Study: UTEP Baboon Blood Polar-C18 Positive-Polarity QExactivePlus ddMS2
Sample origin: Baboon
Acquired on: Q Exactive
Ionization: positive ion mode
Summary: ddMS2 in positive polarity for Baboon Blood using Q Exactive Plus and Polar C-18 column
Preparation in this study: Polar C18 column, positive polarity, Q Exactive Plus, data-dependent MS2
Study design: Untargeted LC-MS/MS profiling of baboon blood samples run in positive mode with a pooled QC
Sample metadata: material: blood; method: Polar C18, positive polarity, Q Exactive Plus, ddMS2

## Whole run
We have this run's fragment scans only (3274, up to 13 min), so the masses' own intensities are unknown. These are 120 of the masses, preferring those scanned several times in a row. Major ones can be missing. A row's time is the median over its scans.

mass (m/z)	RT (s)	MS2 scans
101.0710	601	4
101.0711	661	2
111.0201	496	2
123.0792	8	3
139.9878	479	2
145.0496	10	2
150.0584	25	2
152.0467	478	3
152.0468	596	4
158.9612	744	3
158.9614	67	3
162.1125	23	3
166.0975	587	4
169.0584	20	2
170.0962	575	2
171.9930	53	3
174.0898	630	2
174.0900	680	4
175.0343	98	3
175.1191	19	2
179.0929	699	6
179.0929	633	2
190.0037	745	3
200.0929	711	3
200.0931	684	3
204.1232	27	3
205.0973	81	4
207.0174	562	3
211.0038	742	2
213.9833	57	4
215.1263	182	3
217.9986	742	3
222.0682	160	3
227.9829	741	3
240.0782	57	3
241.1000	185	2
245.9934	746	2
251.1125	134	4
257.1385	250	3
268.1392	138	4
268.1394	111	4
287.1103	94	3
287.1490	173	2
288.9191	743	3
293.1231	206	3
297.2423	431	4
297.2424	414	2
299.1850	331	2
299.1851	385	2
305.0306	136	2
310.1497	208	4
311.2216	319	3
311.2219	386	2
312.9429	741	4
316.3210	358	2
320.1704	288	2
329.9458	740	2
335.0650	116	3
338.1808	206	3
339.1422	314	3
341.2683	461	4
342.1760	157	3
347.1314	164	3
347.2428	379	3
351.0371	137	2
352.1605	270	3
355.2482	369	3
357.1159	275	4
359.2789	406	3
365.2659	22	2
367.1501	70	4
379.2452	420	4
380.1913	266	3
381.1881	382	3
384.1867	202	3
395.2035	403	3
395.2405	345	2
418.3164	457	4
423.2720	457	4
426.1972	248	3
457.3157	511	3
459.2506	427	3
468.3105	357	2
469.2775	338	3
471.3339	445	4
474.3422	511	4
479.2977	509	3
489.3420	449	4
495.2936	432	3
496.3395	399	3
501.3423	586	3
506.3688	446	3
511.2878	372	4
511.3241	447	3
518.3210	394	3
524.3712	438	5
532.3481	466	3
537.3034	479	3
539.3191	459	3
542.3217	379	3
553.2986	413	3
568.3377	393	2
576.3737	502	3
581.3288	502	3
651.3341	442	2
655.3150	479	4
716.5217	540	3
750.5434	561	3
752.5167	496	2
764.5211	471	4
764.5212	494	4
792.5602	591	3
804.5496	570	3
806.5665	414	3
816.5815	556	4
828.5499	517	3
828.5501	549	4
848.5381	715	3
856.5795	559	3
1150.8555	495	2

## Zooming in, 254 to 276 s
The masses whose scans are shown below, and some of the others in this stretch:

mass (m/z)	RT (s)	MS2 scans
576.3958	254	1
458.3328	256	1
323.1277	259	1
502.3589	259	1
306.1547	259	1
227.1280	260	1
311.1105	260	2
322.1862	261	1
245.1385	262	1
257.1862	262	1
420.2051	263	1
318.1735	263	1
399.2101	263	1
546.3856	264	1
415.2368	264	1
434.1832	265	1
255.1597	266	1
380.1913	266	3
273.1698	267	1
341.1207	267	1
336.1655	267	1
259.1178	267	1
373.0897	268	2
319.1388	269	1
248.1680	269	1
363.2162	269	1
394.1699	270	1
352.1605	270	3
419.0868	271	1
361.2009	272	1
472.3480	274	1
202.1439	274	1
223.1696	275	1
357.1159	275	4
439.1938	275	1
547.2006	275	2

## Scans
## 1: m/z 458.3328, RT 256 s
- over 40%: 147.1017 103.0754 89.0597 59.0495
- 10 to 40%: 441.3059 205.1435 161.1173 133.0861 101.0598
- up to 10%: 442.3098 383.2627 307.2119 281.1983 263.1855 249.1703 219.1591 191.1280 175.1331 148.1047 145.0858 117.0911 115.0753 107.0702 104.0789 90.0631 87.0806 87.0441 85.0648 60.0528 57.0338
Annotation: C21H48NO9+; most likely C21H44O9 as [M+NH4]+. No structure assigned. Likely class: Organooxygen compounds.
Possible structures for C21H44O9 [M+NH4]+ (probability):
CCCCOCCOCCOCCOCCOCCOCCOCCOCCOC 0.17
something else 0.83
Annotated peaks:
441.3059 C21H45O9+
219.1591 C11H23O4+
205.1435 C10H21O4+
191.1280 C9H19O4+
161.1173 C8H17O3+
147.1017 C7H15O3+
133.0861 C6H13O3+
117.0911 C6H13O2+
103.0754 C5H11O2+
101.0598 C5H9O2+
89.0597 C4H9O2+
87.0441 C4H7O2+
59.0495 C3H7O+

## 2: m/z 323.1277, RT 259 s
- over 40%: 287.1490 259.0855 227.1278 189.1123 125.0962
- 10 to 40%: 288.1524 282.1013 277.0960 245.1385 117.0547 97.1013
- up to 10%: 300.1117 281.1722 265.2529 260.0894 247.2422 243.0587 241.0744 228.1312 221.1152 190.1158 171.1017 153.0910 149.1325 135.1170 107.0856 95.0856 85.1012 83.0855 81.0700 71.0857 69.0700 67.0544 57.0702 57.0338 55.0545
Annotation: Ion formula probably C15H24NaO4S+. This ion alone may not settle the call.

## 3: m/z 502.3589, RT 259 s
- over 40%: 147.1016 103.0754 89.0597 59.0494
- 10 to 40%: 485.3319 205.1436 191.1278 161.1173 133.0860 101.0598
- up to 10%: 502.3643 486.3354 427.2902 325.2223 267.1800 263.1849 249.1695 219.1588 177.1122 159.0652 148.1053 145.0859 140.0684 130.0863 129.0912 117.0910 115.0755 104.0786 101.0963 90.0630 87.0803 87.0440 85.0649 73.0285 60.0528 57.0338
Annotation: C23H52NO10+; most likely C23H48O10 as [M+NH4]+. No structure assigned. Likely class: Organooxygen compounds.
Possible structures for C23H48O10 [M+NH4]+ (probability):
CCCCOCCOCCOCCOCCOCCOCCOCCOCCOCCOC 0.20
something else 0.80
Annotated peaks:
502.3643 C23H52NO10+ (precursor)
485.3319 C23H49O10+
249.1695 C12H25O5+
205.1436 C10H21O4+
191.1278 C9H19O4+
177.1122 C8H17O4+
161.1173 C8H17O3+
159.0652 C7H11O4+
147.1016 C7H15O3+
145.0859 C7H13O3+
133.0860 C6H13O3+
117.0910 C6H13O2+
103.0754 C5H11O2+
101.0598 C5H9O2+
89.0597 C4H9O2+
87.0440 C4H7O2+
59.0494 C3H7O+
57.0338 C3H5O+

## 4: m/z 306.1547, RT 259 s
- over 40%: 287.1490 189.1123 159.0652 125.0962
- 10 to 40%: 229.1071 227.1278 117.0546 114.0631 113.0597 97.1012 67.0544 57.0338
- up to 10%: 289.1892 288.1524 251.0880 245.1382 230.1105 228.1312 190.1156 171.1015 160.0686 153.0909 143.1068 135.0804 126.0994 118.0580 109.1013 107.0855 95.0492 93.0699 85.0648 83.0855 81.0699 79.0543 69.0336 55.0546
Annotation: C13H24NO7+; most likely C13H20O7 as [M+NH4]+. No structure assigned.
Annotated peaks:
245.1382 C12H21O5+
229.1071 C11H17O5+
227.1278 C12H19O4+
189.1123 C9H17O4+
171.1015 C9H15O3+
159.0652 C7H11O4+
135.0804 C9H11O+
125.0962 C8H13O+
117.0546 C5H9O3+
113.0597 C6H9O2+
107.0855 C8H11+
97.1012 C7H13+
85.0648 C5H9O+
83.0855 C6H11+
81.0699 C6H9+
67.0544 C5H7+
57.0338 C3H5O+
55.0546 C4H7+

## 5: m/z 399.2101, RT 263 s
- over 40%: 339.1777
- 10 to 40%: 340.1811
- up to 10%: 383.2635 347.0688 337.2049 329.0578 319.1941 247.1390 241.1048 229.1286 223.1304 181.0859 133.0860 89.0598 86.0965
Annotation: Small ions: 89.0598 C4H9O2+. Formula candidates: C17H32N2NaO7+, score 0.10.

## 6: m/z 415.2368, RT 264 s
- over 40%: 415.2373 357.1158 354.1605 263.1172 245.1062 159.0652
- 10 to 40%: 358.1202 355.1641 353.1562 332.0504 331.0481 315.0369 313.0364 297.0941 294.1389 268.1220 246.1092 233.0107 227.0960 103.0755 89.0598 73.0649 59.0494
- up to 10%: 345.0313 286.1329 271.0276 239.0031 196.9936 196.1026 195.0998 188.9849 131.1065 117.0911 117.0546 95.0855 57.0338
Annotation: Small ions: 159.0652 C7H11O4+, 117.0911 C6H13O2+, 117.0546 C5H9O3+, 103.0755 C5H11O2+, 89.0598 C4H9O2+, 73.0649 C4H9O+, 59.0494 C3H7O+, 57.0338 C3H5O+.

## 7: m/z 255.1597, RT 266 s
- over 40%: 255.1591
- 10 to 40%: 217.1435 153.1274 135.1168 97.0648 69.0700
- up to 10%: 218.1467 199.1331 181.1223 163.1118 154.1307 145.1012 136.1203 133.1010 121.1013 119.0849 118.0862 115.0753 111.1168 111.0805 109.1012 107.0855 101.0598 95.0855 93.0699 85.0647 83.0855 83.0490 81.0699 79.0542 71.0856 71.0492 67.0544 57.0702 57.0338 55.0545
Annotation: The ion is C14H23O4+.
Annotated peaks:
255.1591 C14H23O4+ (precursor)
217.1435 C11H21O4+
199.1331 C11H19O3+
181.1223 C11H17O2+
163.1118 C11H15O+
153.1274 C10H17O+
145.1012 C11H13+
135.1168 C10H15+
121.1013 C9H13+
111.1168 C8H15+
111.0805 C7H11O+
109.1012 C8H13+
107.0855 C8H11+
97.0648 C6H9O+
95.0855 C7H11+
93.0699 C7H9+
85.0647 C5H9O+
83.0855 C6H11+
81.0699 C6H9+
79.0542 C6H7+
71.0492 C4H7O+
69.0700 C5H9+
67.0544 C5H7+
57.0702 C4H9+
57.0338 C3H5O+

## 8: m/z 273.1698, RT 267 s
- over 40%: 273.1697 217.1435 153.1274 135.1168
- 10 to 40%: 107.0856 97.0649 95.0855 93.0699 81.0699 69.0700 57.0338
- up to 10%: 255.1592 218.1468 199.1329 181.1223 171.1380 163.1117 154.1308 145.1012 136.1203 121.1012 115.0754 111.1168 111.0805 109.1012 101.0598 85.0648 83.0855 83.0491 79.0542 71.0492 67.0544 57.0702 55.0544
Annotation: C14H25O5+; most likely C14H24O5 as [M+H]+. No structure assigned.
Annotated peaks:
273.1697 C14H25O5+ (precursor)
255.1592 C14H23O4+
217.1435 C11H21O4+
199.1329 C11H19O3+
181.1223 C11H17O2+
163.1117 C11H15O+
153.1274 C10H17O+
145.1012 C11H13+
135.1168 C10H15+
121.1012 C9H13+
111.1168 C8H15+
111.0805 C7H11O+
109.1012 C8H13+
107.0856 C8H11+
97.0649 C6H9O+
95.0855 C7H11+
93.0699 C7H9+
83.0855 C6H11+
83.0491 C5H7O+
81.0699 C6H9+
79.0542 C6H7+
71.0492 C4H7O+
69.0700 C5H9+
67.0544 C5H7+
57.0338 C3H5O+

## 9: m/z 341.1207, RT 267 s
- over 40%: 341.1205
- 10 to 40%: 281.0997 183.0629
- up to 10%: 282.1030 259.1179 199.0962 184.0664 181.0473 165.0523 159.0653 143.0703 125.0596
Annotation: C14H22NaO8+; most likely C14H22O8 as [M+Na]+. No structure assigned.
Possible structures for C14H22O8 [M+Na]+ (probability):
CC(=O)OCC(COC(=O)CCCCCC(=O)O)OC(C)=O (in silico) 0.10
CC(=O)OCC(COC(C)=O)OC(=O)CCC(C)CC(=O)O 0.07
CC(=O)OCC(COC(C)=O)OC(=O)CCCCCC(=O)O (in silico) 0.05
something else 0.78
Annotated peaks:
341.1205 C14H22NaO8+ (precursor)
281.0997 C12H18NaO6+
259.1179 C12H19O6+
199.0962 C10H15O4+
183.0629 C7H12NaO4+
181.0473 C7H10NaO4+
159.0653 C7H11O4+
143.0703 C7H11O3+

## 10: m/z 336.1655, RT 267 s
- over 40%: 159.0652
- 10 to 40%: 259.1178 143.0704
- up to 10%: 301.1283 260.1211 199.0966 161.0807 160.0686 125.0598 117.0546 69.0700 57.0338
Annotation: Appears at about the same time as scan 9, and the two masses fit one molecule, C14H22O8, as [M+Na]+ there and [M+NH4]+ here. That would make the ion C14H26NO8+.
Possible structures for C14H22O8 [M+NH4]+ (probability):
CC(=O)OCC(COC(C)=O)OC(=O)CCC(C)CC(=O)O 0.09
CC(=O)OCC(COC(C)=O)OC(=O)CCCCCC(=O)O (in silico) 0.08
CC(=O)OCC(COC(=O)CCCCCC(=O)O)OC(C)=O (in silico) 0.05
something else 0.78
Annotated peaks:
301.1283 C14H21O7+
259.1178 C12H19O6+
199.0966 C10H15O4+
159.0652 C7H11O4+
143.0704 C7H11O3+
125.0598 C7H9O2+
117.0546 C5H9O3+
57.0338 C3H5O+

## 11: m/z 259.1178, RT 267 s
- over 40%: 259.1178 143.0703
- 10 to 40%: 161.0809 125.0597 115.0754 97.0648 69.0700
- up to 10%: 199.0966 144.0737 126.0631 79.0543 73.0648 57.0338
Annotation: The ion is C12H19O6+.
Annotated peaks:
259.1178 C12H19O6+ (precursor)
199.0966 C10H15O4+
161.0809 C7H13O4+
143.0703 C7H11O3+
125.0597 C7H9O2+
115.0754 C6H11O2+
97.0648 C6H9O+
79.0543 C6H7+
73.0648 C4H9O+
69.0700 C5H9+

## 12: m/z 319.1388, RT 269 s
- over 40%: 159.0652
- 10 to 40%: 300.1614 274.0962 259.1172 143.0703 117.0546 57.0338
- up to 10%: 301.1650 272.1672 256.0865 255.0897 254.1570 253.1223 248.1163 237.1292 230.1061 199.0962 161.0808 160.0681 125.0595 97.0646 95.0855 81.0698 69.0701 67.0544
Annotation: Elutes with scan 9, and the two masses fit one molecule, C14H22O8, as [M+Na]+ there and [M+H]+ here. That would make the ion C14H23O8+.
Possible structures for C14H22O8 [M+H]+ (probability):
CC(=O)OCC(COC(C)=O)OC(=O)CCCCCC(=O)O (in silico) 0.08
CC(=O)OCC(COC(=O)CCCCCC(=O)O)OC(C)=O (in silico) 0.06
something else 0.86
Annotated peaks:
259.1172 C12H19O6+
199.0962 C10H15O4+
161.0808 C7H13O4+
159.0652 C7H11O4+
143.0703 C7H11O3+
125.0595 C7H9O2+
117.0546 C5H9O3+
97.0646 C6H9O+
95.0855 C7H11+
81.0698 C6H9+
69.0701 C5H9+
57.0338 C3H5O+

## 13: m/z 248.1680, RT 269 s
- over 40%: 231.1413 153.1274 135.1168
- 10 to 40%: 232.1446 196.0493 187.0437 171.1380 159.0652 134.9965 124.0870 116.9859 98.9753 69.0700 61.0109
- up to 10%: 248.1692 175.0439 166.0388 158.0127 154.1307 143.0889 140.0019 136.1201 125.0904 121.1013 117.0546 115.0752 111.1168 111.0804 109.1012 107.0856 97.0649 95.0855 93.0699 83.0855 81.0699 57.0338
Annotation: Neutral losses: NH3 to 231.1413. Formula candidates: C12H26NO2S+, score 0.54. The first would be C12H25NO2S as [M+H]+. If C12H26NO2S+: fragment formulas: 231.1413 C12H23O2S+, 171.1380 C10H19O2+, 153.1274 C10H17O+, 135.1168 C10H15+, 111.1168 C8H15+, 109.1012 C8H13+, 107.0856 C8H11+, 97.0649 C6H9O+, 95.0855 C7H11+, 93.0699 C7H9+, 83.0855 C6H11+, 81.0699 C6H9+, 69.0700 C5H9+, 61.0109 C2H5S+, 57.0338 C3H5O+.

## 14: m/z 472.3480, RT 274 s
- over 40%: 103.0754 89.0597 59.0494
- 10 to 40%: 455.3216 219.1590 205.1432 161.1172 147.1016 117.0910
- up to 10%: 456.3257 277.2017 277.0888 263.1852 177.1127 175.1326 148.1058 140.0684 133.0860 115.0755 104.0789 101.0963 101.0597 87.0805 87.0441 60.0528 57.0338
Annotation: C22H50NO9+; most likely C22H46O9 as [M+NH4]+. No structure assigned.
Annotated peaks:
455.3216 C22H47O9+
219.1590 C11H23O4+
205.1432 C10H21O4+
175.1326 C9H19O3+
161.1172 C8H17O3+
147.1016 C7H15O3+
133.0860 C6H13O3+
117.0910 C6H13O2+
103.0754 C5H11O2+
101.0597 C5H9O2+
89.0597 C4H9O2+
87.0441 C4H7O2+
59.0494 C3H7O+
57.0338 C3H5O+

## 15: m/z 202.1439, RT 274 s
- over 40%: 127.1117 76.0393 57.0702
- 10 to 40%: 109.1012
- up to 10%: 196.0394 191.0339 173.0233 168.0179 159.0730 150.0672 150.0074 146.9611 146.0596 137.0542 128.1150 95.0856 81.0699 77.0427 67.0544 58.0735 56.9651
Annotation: Neutral formula C10H19NO3 ([M+H]+); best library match Capryloylglycine, SMILES OC(=O)CN=C(O)CCCCCCC. Compound class: Organic acids and derivatives / Carboxylic acids and derivatives.
Annotated peaks:
127.1117 C8H15O+
109.1012 C8H13+
76.0393 C2H6NO2+
67.0544 C5H7+
57.0702 C4H9+ (*CCCC)

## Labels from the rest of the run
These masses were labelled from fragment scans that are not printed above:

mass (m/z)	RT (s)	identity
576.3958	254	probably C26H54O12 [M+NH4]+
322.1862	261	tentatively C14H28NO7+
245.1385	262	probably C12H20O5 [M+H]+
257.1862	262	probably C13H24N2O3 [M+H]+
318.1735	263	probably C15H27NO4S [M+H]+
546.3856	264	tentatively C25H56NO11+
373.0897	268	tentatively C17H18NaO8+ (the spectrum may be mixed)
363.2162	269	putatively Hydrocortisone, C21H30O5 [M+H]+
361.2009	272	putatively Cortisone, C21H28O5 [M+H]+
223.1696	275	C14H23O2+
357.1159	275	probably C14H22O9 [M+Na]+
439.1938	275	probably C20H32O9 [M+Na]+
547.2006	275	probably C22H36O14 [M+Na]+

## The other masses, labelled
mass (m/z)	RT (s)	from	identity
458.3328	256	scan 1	probably C21H44O9 [M+NH4]+
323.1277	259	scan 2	tentatively C15H24NaO4S+
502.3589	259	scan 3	probably C23H48O10 [M+NH4]+
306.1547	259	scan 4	probably C13H20O7 [M+NH4]+
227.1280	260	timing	probably [M+H-H2O]+ of the molecule that gives 245.1385 (C12H20O5)
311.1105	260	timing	probably [M+Na]+ of the molecule that gives 306.1547 (C13H20O7)
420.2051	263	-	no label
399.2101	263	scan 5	no label
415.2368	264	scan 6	no label
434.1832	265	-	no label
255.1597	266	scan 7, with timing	probably [M+H-H2O]+ of the molecule that gives 273.1698 (C14H24O5)
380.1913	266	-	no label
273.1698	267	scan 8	probably C14H24O5 [M+H]+
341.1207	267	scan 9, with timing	probably [M+Na]+ of the molecule that gives 319.1388 (C14H22O8)
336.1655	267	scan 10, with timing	probably [M+NH4]+ of the molecule that gives 319.1388 (C14H22O8)
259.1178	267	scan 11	C12H19O6+
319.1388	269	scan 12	probably C14H22O8 [M+H]+
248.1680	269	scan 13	no label
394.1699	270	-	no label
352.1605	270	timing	probably [M+NH4]+ of the molecule that gives 357.1159 (C14H22O9)
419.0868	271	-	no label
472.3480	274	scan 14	probably C22H46O9 [M+NH4]+
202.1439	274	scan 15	putatively Capryloylglycine, C10H19NO3 [M+H]+

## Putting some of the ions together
- At 259 s, 2 masses probably come from one molecule, C13H20O7: 306.1547 [M+NH4]+ and 311.1105 [M+Na]+.
- At 262 s, 2 masses probably come from one molecule, C12H20O5: 245.1385 [M+H]+ and 227.1280 [M+H-H2O]+.
- At 267 s, 2 masses probably come from one molecule, C14H24O5: 273.1698 [M+H]+ and 255.1597 [M+H-H2O]+.
- At 269 s, 3 masses probably come from one molecule, C14H22O8: 319.1388 [M+H]+, 341.1207 [M+Na]+ and 336.1655 [M+NH4]+.
- At 275 s, 2 masses probably come from one molecule, C14H22O9: 357.1159 [M+Na]+ and 352.1605 [M+NH4]+.